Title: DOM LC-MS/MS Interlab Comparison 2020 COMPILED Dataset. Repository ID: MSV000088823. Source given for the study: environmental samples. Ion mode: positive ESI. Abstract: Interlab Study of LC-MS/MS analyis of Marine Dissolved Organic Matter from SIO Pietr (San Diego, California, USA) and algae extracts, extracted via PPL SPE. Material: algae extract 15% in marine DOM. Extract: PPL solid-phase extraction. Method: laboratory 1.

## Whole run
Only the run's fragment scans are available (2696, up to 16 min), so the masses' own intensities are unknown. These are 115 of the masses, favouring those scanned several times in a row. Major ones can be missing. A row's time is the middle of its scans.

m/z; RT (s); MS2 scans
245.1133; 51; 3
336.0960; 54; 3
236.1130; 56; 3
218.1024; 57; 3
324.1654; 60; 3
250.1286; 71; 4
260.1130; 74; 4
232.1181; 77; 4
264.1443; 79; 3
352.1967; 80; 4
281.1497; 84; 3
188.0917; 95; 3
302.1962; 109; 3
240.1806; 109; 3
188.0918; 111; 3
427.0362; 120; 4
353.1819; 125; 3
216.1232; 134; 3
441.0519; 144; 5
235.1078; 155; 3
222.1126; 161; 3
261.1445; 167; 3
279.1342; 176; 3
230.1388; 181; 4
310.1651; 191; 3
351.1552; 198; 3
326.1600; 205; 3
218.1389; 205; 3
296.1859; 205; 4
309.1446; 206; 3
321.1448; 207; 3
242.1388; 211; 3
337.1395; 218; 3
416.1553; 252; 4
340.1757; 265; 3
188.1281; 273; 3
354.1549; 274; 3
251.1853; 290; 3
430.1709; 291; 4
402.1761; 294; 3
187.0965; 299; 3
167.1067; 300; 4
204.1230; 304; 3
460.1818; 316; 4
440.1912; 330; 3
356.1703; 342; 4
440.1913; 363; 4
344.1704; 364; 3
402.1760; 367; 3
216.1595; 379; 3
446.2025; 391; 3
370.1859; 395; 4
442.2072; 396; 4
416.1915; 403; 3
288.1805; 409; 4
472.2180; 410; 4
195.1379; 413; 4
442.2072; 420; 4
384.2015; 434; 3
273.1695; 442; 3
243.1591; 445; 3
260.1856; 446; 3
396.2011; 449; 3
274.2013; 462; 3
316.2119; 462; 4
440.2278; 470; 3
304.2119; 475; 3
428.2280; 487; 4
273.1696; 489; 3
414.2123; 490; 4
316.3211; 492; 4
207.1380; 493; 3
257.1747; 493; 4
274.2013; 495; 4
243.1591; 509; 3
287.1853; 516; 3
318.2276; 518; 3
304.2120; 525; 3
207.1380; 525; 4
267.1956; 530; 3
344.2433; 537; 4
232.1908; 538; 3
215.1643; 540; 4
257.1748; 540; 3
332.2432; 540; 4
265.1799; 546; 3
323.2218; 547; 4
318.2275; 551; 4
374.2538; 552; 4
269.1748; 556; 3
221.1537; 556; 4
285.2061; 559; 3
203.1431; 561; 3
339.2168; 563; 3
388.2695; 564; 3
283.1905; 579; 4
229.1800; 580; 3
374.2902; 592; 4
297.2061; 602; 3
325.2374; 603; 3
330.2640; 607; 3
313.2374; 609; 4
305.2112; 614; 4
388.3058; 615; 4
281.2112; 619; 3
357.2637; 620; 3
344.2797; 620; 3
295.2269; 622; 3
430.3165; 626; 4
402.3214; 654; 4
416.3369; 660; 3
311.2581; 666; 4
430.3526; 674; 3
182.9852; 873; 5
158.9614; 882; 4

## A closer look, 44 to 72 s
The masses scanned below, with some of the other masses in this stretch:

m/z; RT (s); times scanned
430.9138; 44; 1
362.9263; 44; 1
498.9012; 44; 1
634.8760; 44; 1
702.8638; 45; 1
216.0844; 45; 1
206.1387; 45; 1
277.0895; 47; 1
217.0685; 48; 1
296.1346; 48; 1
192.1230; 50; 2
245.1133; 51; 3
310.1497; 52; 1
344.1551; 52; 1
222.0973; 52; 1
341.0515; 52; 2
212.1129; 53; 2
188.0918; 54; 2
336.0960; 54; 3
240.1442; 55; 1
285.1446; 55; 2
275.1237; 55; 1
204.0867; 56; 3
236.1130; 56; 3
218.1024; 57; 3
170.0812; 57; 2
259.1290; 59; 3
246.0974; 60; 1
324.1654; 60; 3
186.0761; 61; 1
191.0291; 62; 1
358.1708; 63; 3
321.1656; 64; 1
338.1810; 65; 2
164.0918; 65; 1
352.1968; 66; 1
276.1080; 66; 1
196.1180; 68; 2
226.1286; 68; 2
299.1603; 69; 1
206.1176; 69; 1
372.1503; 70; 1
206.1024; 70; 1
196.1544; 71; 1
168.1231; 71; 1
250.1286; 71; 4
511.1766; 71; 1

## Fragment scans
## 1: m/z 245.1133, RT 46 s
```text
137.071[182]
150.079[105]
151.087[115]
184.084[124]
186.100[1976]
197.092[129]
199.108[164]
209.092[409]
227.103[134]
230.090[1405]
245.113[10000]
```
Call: Ion formula C10H17N2O5+; adduct and structure open. Class: Carboxylic acids and derivatives.
Assigned peaks: 245.113 C10H17N2O5+ (precursor); 230.090 C9H14N2O5+•; 227.103 C10H15N2O4+; 209.092 C10H13N2O3+; 199.108 C9H15N2O3+; 197.092 C9H13N2O3+; 151.087 C8H11N2O+; 137.071 C7H9N2O+

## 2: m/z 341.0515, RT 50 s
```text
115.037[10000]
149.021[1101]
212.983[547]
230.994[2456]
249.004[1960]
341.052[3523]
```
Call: [M+Na]+ of C9H18O10S; probably O=S(=O)(O)CC1OC(OCC(O)CO)C(O)C(O)C1O or a near isomer. Class: Glycerolipids.
Assigned peaks: 341.052 C9H18NaO10S+ (precursor); 249.004 C6H10NaO7S+; 115.037 C3H8NaO3+

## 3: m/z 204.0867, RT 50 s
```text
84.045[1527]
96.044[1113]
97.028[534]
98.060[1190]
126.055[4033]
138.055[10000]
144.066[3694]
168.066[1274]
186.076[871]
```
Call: Ion formula C8H14NO5+; adduct and structure open. Class: Organooxygen compounds. May be an in-source fragment.
Assigned peaks: 186.076 C8H12NO4+; 168.066 C8H10NO3+; 144.066 C6H10NO3+; 138.055 C7H8NO2+; 126.055 C6H8NO2+; 98.060 C5H8NO+; 97.028 C5H5O2+; 96.044 C5H6NO+; 84.045 C4H6NO+

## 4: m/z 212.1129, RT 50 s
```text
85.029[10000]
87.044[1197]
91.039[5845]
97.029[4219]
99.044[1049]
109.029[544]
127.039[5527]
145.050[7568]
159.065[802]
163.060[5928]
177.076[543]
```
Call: [M+NH4]+ of C7H14O6; a weak lead is Methyl beta-galactoside, COC1OC(CO)C(O)C(O)C1O or something close to it. Class: Organooxygen compounds.
Assigned peaks: 177.076 C7H13O5+; 163.060 C6H11O5+; 159.065 C7H11O4+; 145.050 C6H9O4+; 127.039 C6H7O3+; 109.029 C6H5O2+; 99.044 C5H7O2+; 97.029 C5H5O2+; 91.039 C3H7O3+; 87.044 C4H7O2+; 85.029 C4H5O2+

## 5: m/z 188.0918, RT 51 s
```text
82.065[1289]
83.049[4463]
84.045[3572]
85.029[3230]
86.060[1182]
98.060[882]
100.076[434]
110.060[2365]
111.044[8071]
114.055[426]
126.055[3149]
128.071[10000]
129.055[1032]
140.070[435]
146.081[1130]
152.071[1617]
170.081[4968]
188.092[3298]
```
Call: Ion formula C8H14NO4+; adduct and structure open. Class: Organooxygen compounds.
Assigned peaks: 188.092 C8H14NO4+ (precursor); 170.081 C8H12NO3+; 152.071 C8H10NO2+; 146.081 C6H12NO3+; 140.070 C7H10NO2+; 129.055 C6H9O3+; 128.071 C6H10NO2+; 126.055 C6H8NO2+; 114.055 C5H8NO2+; 111.044 C6H7O2+; 110.060 C6H8NO+; 100.076 C5H10NO+; 98.060 C5H8NO+; 86.060 C4H8NO+; 85.029 C4H5O2+; 84.045 C4H6NO+; 83.049 C5H7O+; 82.065 C5H8N+

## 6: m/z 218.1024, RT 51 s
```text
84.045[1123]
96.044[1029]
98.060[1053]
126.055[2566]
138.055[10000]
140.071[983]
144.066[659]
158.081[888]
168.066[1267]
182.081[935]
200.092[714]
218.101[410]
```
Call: Ion formula C9H16NO5+; adduct and structure open.
Assigned peaks: 218.101 C9H16NO5+ (precursor); 200.092 C9H14NO4+; 182.081 C9H12NO3+; 168.066 C8H10NO3+; 158.081 C7H12NO3+; 144.066 C6H10NO3+; 140.071 C7H10NO2+; 138.055 C7H8NO2+; 126.055 C6H8NO2+; 98.060 C5H8NO+; 96.044 C5H6NO+; 84.045 C4H6NO+

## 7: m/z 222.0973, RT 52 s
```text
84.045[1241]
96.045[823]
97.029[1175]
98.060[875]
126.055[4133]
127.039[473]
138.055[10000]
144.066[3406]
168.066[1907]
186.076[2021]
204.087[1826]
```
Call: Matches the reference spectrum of N-acetylglucosamine. Formula C8H15NO6, ion [M+H]+, structure CC(=O)NC1C(O)OC(CO)C(O)C1O. Ambiguous: N-Acetyl-D-Mannosamine (CC(O)=NC(C=O)C(O)C(O)C(O)CO) fits too. Belongs to Organic oxygen compounds / Organooxygen compounds.
Assigned peaks: 204.087 C8H14NO5+; 186.076 C8H12NO4+; 168.066 C8H10NO3+; 144.066 C6H10NO3+; 138.055 C7H8NO2+; 127.039 C6H7O3+; 126.055 C6H8NO2+; 98.060 C5H8NO+; 97.029 C5H5O2+; 96.045 C5H6NO+; 84.045 C4H6NO+

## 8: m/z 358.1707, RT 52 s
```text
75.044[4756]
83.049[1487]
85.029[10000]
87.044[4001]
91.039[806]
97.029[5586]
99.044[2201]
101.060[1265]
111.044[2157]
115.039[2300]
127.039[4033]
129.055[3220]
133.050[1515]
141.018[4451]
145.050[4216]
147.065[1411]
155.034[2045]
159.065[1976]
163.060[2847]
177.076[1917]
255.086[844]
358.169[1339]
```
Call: Likely formula C13H24O10 ([M+NH4]+, ion C13H28NO10+). Class: Organooxygen compounds.
Assigned peaks: 358.169 C13H28NO10+ (precursor); 255.086 C12H15O6+; 177.076 C7H13O5+; 163.060 C6H11O5+; 159.065 C7H11O4+; 155.034 C7H7O4+; 147.065 C6H11O4+; 145.050 C6H9O4+; 141.018 C6H5O4+; 133.050 C5H9O4+; 129.055 C6H9O3+; 127.039 C6H7O3+; 115.039 C5H7O3+; 111.044 C6H7O2+; 101.060 C5H9O2+; 99.044 C5H7O2+; 97.029 C5H5O2+; 91.039 C3H7O3+; 87.044 C4H7O2+; 85.029 C4H5O2+; 83.049 C5H7O+; 75.044 C3H7O2+

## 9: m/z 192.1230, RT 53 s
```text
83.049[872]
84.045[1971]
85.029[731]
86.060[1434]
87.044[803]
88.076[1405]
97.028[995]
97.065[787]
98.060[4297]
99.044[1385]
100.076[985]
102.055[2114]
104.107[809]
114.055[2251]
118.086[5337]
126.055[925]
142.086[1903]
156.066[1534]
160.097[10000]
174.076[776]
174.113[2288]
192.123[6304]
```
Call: Ion formula C8H18NO4+; adduct and structure open. Class: Organooxygen compounds.
Assigned peaks: 192.123 C8H18NO4+ (precursor); 174.113 C8H16NO3+; 160.097 C7H14NO3+; 142.086 C7H12NO2+; 126.055 C6H8NO2+; 118.086 C5H12NO2+; 114.055 C5H8NO2+; 104.107 C5H14NO+; 102.055 C4H8NO2+; 100.076 C5H10NO+; 99.044 C5H7O2+; 98.060 C5H8NO+; 97.065 C6H9O+; 97.028 C5H5O2+; 88.076 C4H10NO+; 87.044 C4H7O2+; 86.060 C4H8NO+; 85.029 C4H5O2+; 84.045 C4H6NO+; 83.049 C5H7O+

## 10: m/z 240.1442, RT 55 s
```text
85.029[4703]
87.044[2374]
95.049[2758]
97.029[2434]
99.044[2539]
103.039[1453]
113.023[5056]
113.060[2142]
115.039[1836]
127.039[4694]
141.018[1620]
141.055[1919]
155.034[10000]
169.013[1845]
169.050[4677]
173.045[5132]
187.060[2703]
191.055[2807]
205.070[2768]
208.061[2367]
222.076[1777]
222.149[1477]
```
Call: Tentative composition C9H22NO6+. The call may need more than this one scan.
Assigned peaks: 141.055 C7H9O3+; 127.039 C6H7O3+; 115.039 C5H7O3+; 113.060 C6H9O2+; 113.023 C5H5O3+; 103.039 C4H7O3+; 99.044 C5H7O2+; 97.029 C5H5O2+; 95.049 C6H7O+; 87.044 C4H7O2+; 85.029 C4H5O2+
Chance of each structure for C9H18O6 [M+NH4]+: 2-(hydroxymethyl)-6-propan-2-yloxyoxane-3,4,5-triol, CC(C)OC1OC(CO)C(O)C(O)C1O (24%); 2-(hydroxymethyl)-6-propoxyoxane-3,4,5-triol, CCCOC1OC(CO)C(O)C(O)C1O (14%); something else (62%)

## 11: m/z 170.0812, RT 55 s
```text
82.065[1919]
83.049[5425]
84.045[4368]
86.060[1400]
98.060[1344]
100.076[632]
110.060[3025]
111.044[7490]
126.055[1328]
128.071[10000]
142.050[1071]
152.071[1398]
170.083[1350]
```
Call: Ion formula C8H12NO3+; adduct and structure open.
Assigned peaks: 170.083 C8H12NO3+ (precursor); 152.071 C8H10NO2+; 142.050 C6H8NO3+; 128.071 C6H10NO2+; 126.055 C6H8NO2+; 111.044 C6H7O2+; 110.060 C6H8NO+; 100.076 C5H10NO+; 98.060 C5H8NO+; 86.060 C4H8NO+; 84.045 C4H6NO+; 83.049 C5H7O+; 82.065 C5H8N+

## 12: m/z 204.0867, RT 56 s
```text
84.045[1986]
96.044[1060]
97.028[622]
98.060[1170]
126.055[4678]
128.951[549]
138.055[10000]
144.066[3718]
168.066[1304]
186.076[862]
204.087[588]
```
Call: Appears at about the same time as scan 7, and the two masses fit one molecule, C8H15NO6, as [M+H]+ there and [M+H-H2O]+ here. So this ion is probably C8H14NO5+.
Assigned peaks: 204.087 C8H14NO5+ (precursor); 186.076 C8H12NO4+; 168.066 C8H10NO3+; 144.066 C6H10NO3+; 138.055 C7H8NO2+; 126.055 C6H8NO2+; 98.060 C5H8NO+; 97.028 C5H5O2+; 96.044 C5H6NO+; 84.045 C4H6NO+

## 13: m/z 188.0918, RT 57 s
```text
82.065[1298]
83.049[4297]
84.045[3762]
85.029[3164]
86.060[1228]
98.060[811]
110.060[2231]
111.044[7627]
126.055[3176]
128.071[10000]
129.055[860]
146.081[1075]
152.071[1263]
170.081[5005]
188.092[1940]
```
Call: Ion formula C8H14NO4+; adduct and structure open. Class: Organooxygen compounds.
Assigned peaks: 188.092 C8H14NO4+ (precursor); 170.081 C8H12NO3+; 152.071 C8H10NO2+; 146.081 C6H12NO3+; 129.055 C6H9O3+; 128.071 C6H10NO2+; 126.055 C6H8NO2+; 111.044 C6H7O2+; 110.060 C6H8NO+; 98.060 C5H8NO+; 86.060 C4H8NO+; 85.029 C4H5O2+; 84.045 C4H6NO+; 83.049 C5H7O+; 82.065 C5H8N+

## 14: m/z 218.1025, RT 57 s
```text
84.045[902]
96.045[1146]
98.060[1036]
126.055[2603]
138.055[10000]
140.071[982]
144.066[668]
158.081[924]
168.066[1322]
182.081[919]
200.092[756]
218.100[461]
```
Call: Ion formula C9H16NO5+; adduct and structure open. Class: Organooxygen compounds.
Assigned peaks: 218.100 C9H16NO5+ (precursor); 200.092 C9H14NO4+; 182.081 C9H12NO3+; 168.066 C8H10NO3+; 158.081 C7H12NO3+; 144.066 C6H10NO3+; 140.071 C7H10NO2+; 138.055 C7H8NO2+; 126.055 C6H8NO2+; 98.060 C5H8NO+; 96.045 C5H6NO+; 84.045 C4H6NO+

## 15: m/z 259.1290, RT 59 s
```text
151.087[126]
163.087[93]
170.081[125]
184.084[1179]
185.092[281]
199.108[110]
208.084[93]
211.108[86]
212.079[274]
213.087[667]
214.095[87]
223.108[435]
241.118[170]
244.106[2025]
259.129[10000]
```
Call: Likely formula C11H18N2O5 ([M+H]+, ion C11H19N2O5+).
Assigned peaks: 259.129 C11H19N2O5+ (precursor); 244.106 C10H16N2O5+•; 241.118 C11H17N2O4+; 223.108 C11H15N2O3+; 213.087 C9H13N2O4+; 212.079 C9H12N2O4+•; 211.108 C10H15N2O3+; 199.108 C9H15N2O3+; 185.092 C8H13N2O3+; 184.084 C8H12N2O3+•; 170.081 C8H12NO3+; 163.087 C9H11N2O+; 151.087 C8H11N2O+
Chance of each structure for C11H18N2O5 [M+H]+: aplysiapalythine C, CN=C1CC(O)(CO)CC(NCC(=O)O)=C1OC (29%); COC1=C(NC=C(O)CO)CC(O)(CO)CC1=N (in silico) (6%); something else (65%)

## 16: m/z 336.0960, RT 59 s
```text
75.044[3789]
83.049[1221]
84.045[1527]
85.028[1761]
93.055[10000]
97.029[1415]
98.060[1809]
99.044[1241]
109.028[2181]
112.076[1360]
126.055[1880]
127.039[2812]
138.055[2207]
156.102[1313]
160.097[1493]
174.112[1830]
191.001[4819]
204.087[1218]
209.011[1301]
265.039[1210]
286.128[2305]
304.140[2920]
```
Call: Comes out with scan 2, and the two masses fit one molecule, C9H18O10S, as [M+Na]+ there and [M+NH4]+ here. The ion is then C9H22NO10S+.
Assigned peaks: 265.039 C9H13O7S+; 209.011 C6H9O6S+; 204.087 C8H14NO5+; 191.001 C6H7O5S+; 174.112 C8H16NO3+; 160.097 C7H14NO3+; 156.102 C8H14NO2+; 127.039 C6H7O3+; 109.028 C6H5O2+; 99.044 C5H7O2+; 97.029 C5H5O2+; 93.055 C3H9O3+; 85.028 C4H5O2+; 83.049 C5H7O+; 75.044 C3H7O2+

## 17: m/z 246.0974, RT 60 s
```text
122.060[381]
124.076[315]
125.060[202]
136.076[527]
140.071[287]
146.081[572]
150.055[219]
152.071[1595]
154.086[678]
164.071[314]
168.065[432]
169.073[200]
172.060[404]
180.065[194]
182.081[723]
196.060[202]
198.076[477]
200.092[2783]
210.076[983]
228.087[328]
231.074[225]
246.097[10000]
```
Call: Tentatively Mycosporine glycine, COC1=C(NCC(=O)O)CC(O)(CO)CC1=O (C10H15NO6, [M+H]+). Class: Carboxylic acids and derivatives.
Assigned peaks: 246.097 C10H16NO6+ (precursor); 228.087 C10H14NO5+; 210.076 C10H12NO4+; 200.092 C9H14NO4+; 198.076 C9H12NO4+; 196.060 C9H10NO4+; 182.081 C9H12NO3+; 180.065 C9H10NO3+; 172.060 C7H10NO4+; 168.065 C8H10NO3+; 164.071 C9H10NO2+; 154.086 C8H12NO2+; 152.071 C8H10NO2+; 150.055 C8H8NO2+; 146.081 C6H12NO3+; 140.071 C7H10NO2+; 136.076 C8H10NO+; 125.060 C7H9O2+; 124.076 C7H10NO+; 122.060 C7H8NO+
Chance of each structure for C10H15NO6 [M+H]+: Mycosporine glycine, COC1=C(NCC(=O)O)CC(O)(CO)CC1=O (53%); something else (47%)

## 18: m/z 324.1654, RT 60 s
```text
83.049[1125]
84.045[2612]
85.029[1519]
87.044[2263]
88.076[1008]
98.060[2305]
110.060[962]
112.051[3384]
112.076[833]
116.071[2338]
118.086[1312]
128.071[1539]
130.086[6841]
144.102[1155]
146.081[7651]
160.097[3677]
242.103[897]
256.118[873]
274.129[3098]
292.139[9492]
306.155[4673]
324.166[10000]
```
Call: Ion formula C13H26NO8+; adduct and structure open. Class: Organooxygen compounds.
Assigned peaks: 324.166 C13H26NO8+ (precursor); 306.155 C13H24NO7+; 292.139 C12H22NO7+; 274.129 C12H20NO6+; 256.118 C12H18NO5+; 242.103 C11H16NO5+; 160.097 C7H14NO3+; 146.081 C6H12NO3+; 144.102 C7H14NO2+; 130.086 C6H12NO2+; 128.071 C6H10NO2+; 118.086 C5H12NO2+; 116.071 C5H10NO2+; 112.076 C6H10NO+; 110.060 C6H8NO+; 98.060 C5H8NO+; 88.076 C4H10NO+; 87.044 C4H7O2+; 85.029 C4H5O2+; 84.045 C4H6NO+; 83.049 C5H7O+

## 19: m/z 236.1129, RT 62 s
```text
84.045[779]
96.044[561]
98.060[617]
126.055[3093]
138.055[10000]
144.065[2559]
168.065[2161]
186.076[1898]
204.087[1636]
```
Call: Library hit: Methyl 2-acetamido-2-deoxy-beta-D-glucopyranoside; C9H17NO6; [M+H]+; COC1OC(CO)C(O)C(O)C1NC(C)=O. (Organic oxygen compounds > Organooxygen compounds).
Assigned peaks: 204.087 C8H14NO5+ HexNAc oxonium; 186.076 C8H12NO4+; 168.065 C8H10NO3+; 144.065 C6H10NO3+; 138.055 C7H8NO2+; 126.055 C6H8NO2+; 96.044 C5H6NO+; 84.045 C4H6NO+

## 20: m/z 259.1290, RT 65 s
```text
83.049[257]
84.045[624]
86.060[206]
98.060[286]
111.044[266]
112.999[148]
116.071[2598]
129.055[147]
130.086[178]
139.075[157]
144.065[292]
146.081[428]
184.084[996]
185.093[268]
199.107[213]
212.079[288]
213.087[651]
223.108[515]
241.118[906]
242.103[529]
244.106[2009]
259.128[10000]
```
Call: Likely formula C11H18N2O5 ([M+H]+, ion C11H19N2O5+). Class: Carboxylic acids and derivatives.
Assigned peaks: 259.128 C11H19N2O5+ (precursor); 244.106 C10H16N2O5+•; 242.103 C11H16NO5+; 241.118 C11H17N2O4+; 223.108 C11H15N2O3+; 213.087 C9H13N2O4+; 212.079 C9H12N2O4+•; 199.107 C9H15N2O3+; 185.093 C8H13N2O3+; 184.084 C8H12N2O3+•; 146.081 C6H12NO3+; 144.065 C6H10NO3+; 139.075 C8H11O2+; 130.086 C6H12NO2+; 129.055 C6H9O3+; 116.071 C5H10NO2+; 111.044 C6H7O2+; 98.060 C5H8NO+; 86.060 C4H8NO+; 84.045 C4H6NO+; 83.049 C5H7O+

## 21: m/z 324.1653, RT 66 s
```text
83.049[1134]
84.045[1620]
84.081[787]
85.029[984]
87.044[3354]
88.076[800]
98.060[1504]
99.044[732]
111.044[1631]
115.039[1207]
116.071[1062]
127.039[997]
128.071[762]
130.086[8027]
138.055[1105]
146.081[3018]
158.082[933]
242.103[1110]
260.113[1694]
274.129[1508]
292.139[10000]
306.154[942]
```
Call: Ion formula C13H26NO8+; adduct and structure open. Class: Organooxygen compounds.
Assigned peaks: 306.154 C13H24NO7+; 292.139 C12H22NO7+; 274.129 C12H20NO6+; 260.113 C11H18NO6+; 242.103 C11H16NO5+; 158.082 C7H12NO3+; 146.081 C6H12NO3+; 138.055 C7H8NO2+; 130.086 C6H12NO2+; 128.071 C6H10NO2+; 127.039 C6H7O3+; 116.071 C5H10NO2+; 115.039 C5H7O3+; 111.044 C6H7O2+; 99.044 C5H7O2+; 98.060 C5H8NO+; 88.076 C4H10NO+; 87.044 C4H7O2+; 85.029 C4H5O2+; 84.081 C5H10N+; 84.045 C4H6NO+; 83.049 C5H7O+

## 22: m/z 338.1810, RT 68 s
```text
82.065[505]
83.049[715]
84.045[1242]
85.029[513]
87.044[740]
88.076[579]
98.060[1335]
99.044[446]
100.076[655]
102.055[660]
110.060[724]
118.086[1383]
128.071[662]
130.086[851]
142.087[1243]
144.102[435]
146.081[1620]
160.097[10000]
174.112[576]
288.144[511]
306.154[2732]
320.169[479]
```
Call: Ion formula C14H28NO8+; adduct and structure open.
Assigned peaks: 306.154 C13H24NO7+; 288.144 C13H22NO6+; 174.112 C8H16NO3+; 160.097 C7H14NO3+; 146.081 C6H12NO3+; 144.102 C7H14NO2+; 142.087 C7H12NO2+; 130.086 C6H12NO2+; 128.071 C6H10NO2+; 118.086 C5H12NO2+; 110.060 C6H8NO+; 102.055 C4H8NO2+; 100.076 C5H10NO+; 99.044 C5H7O2+; 98.060 C5H8NO+; 88.076 C4H10NO+; 87.044 C4H7O2+; 85.029 C4H5O2+; 84.045 C4H6NO+; 83.049 C5H7O+; 82.065 C5H8N+

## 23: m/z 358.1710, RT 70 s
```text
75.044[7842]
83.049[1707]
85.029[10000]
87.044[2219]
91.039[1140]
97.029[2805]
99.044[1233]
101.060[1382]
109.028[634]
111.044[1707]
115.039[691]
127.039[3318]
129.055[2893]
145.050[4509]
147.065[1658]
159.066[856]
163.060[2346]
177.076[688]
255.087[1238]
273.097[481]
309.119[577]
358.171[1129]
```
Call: Likely formula C13H24O10 ([M+NH4]+, ion C13H28NO10+). Class: Organooxygen compounds.
Assigned peaks: 358.171 C13H28NO10+ (precursor); 273.097 C12H17O7+; 255.087 C12H15O6+; 177.076 C7H13O5+; 163.060 C6H11O5+; 159.066 C7H11O4+; 147.065 C6H11O4+; 145.050 C6H9O4+; 129.055 C6H9O3+; 127.039 C6H7O3+; 115.039 C5H7O3+; 111.044 C6H7O2+; 109.028 C6H5O2+; 101.060 C5H9O2+; 99.044 C5H7O2+; 97.029 C5H5O2+; 91.039 C3H7O3+; 87.044 C4H7O2+; 85.029 C4H5O2+; 83.049 C5H7O+; 75.044 C3H7O2+

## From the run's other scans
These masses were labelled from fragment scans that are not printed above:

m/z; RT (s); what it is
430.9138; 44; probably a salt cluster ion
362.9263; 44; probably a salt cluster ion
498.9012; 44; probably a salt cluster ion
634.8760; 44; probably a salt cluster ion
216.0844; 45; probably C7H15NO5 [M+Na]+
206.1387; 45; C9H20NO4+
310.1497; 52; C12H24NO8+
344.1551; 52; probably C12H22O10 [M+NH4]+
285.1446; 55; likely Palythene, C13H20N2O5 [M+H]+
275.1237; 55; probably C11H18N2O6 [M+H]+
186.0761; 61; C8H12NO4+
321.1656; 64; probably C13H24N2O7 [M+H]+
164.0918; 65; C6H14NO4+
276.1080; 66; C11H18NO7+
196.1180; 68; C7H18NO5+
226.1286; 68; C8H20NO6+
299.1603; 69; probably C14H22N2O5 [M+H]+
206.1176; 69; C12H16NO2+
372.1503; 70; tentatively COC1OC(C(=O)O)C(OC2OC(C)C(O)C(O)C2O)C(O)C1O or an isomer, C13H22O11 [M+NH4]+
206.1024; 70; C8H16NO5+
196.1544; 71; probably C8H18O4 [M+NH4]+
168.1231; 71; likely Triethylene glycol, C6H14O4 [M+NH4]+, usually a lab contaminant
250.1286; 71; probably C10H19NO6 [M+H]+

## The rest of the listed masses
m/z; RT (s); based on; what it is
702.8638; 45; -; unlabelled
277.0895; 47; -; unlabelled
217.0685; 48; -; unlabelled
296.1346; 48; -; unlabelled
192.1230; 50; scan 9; C8H18NO4+
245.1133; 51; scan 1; C10H17N2O5+
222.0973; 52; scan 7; putatively N-acetylglucosamine or an isomer, C8H15NO6 [M+H]+
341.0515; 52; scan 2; likely O=S(=O)(O)CC1OC(OCC(O)CO)C(O)C(O)C1O or an isomer, C9H18O10S [M+Na]+
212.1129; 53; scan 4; tentatively Methyl beta-galactoside or an isomer, C7H14O6 [M+NH4]+
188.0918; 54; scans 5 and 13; C8H14NO4+
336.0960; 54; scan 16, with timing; probably [M+NH4]+ of the molecule that gives 341.0515 (likely O=S(=O)(O)CC1OC(OCC(O)CO)C(O)C(O)C1O or an isomer)
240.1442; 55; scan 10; tentatively C9H22NO6+
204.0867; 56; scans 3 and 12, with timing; probably [M+H-H2O]+ of the molecule that gives 222.0973 (putatively N-acetylglucosamine or an isomer)
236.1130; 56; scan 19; putatively Methyl 2-acetamido-2-deoxy-beta-D-glucopyranoside, C9H17NO6 [M+H]+
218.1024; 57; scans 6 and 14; C9H16NO5+
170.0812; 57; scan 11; C8H12NO3+
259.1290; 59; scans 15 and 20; probably C11H18N2O5 [M+H]+
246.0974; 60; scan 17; tentatively Mycosporine glycine, C10H15NO6 [M+H]+
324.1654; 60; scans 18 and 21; C13H26NO8+
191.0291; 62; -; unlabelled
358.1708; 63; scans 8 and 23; probably C13H24O10 [M+NH4]+
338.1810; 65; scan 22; C14H28NO8+
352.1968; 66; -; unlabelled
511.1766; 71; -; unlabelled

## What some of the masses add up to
- At 52 s, 2 masses probably come from one molecule, putatively N-acetylglucosamine or an isomer (C8H15NO6): 222.0973 [M+H]+ and 204.0867 [M+H-H2O]+.
- At 52 s, 2 masses probably come from one molecule, likely O=S(=O)(O)CC1OC(OCC(O)CO)C(O)C(O)C1O or an isomer (C9H18O10S): 341.0515 [M+Na]+ and 336.0960 [M+NH4]+.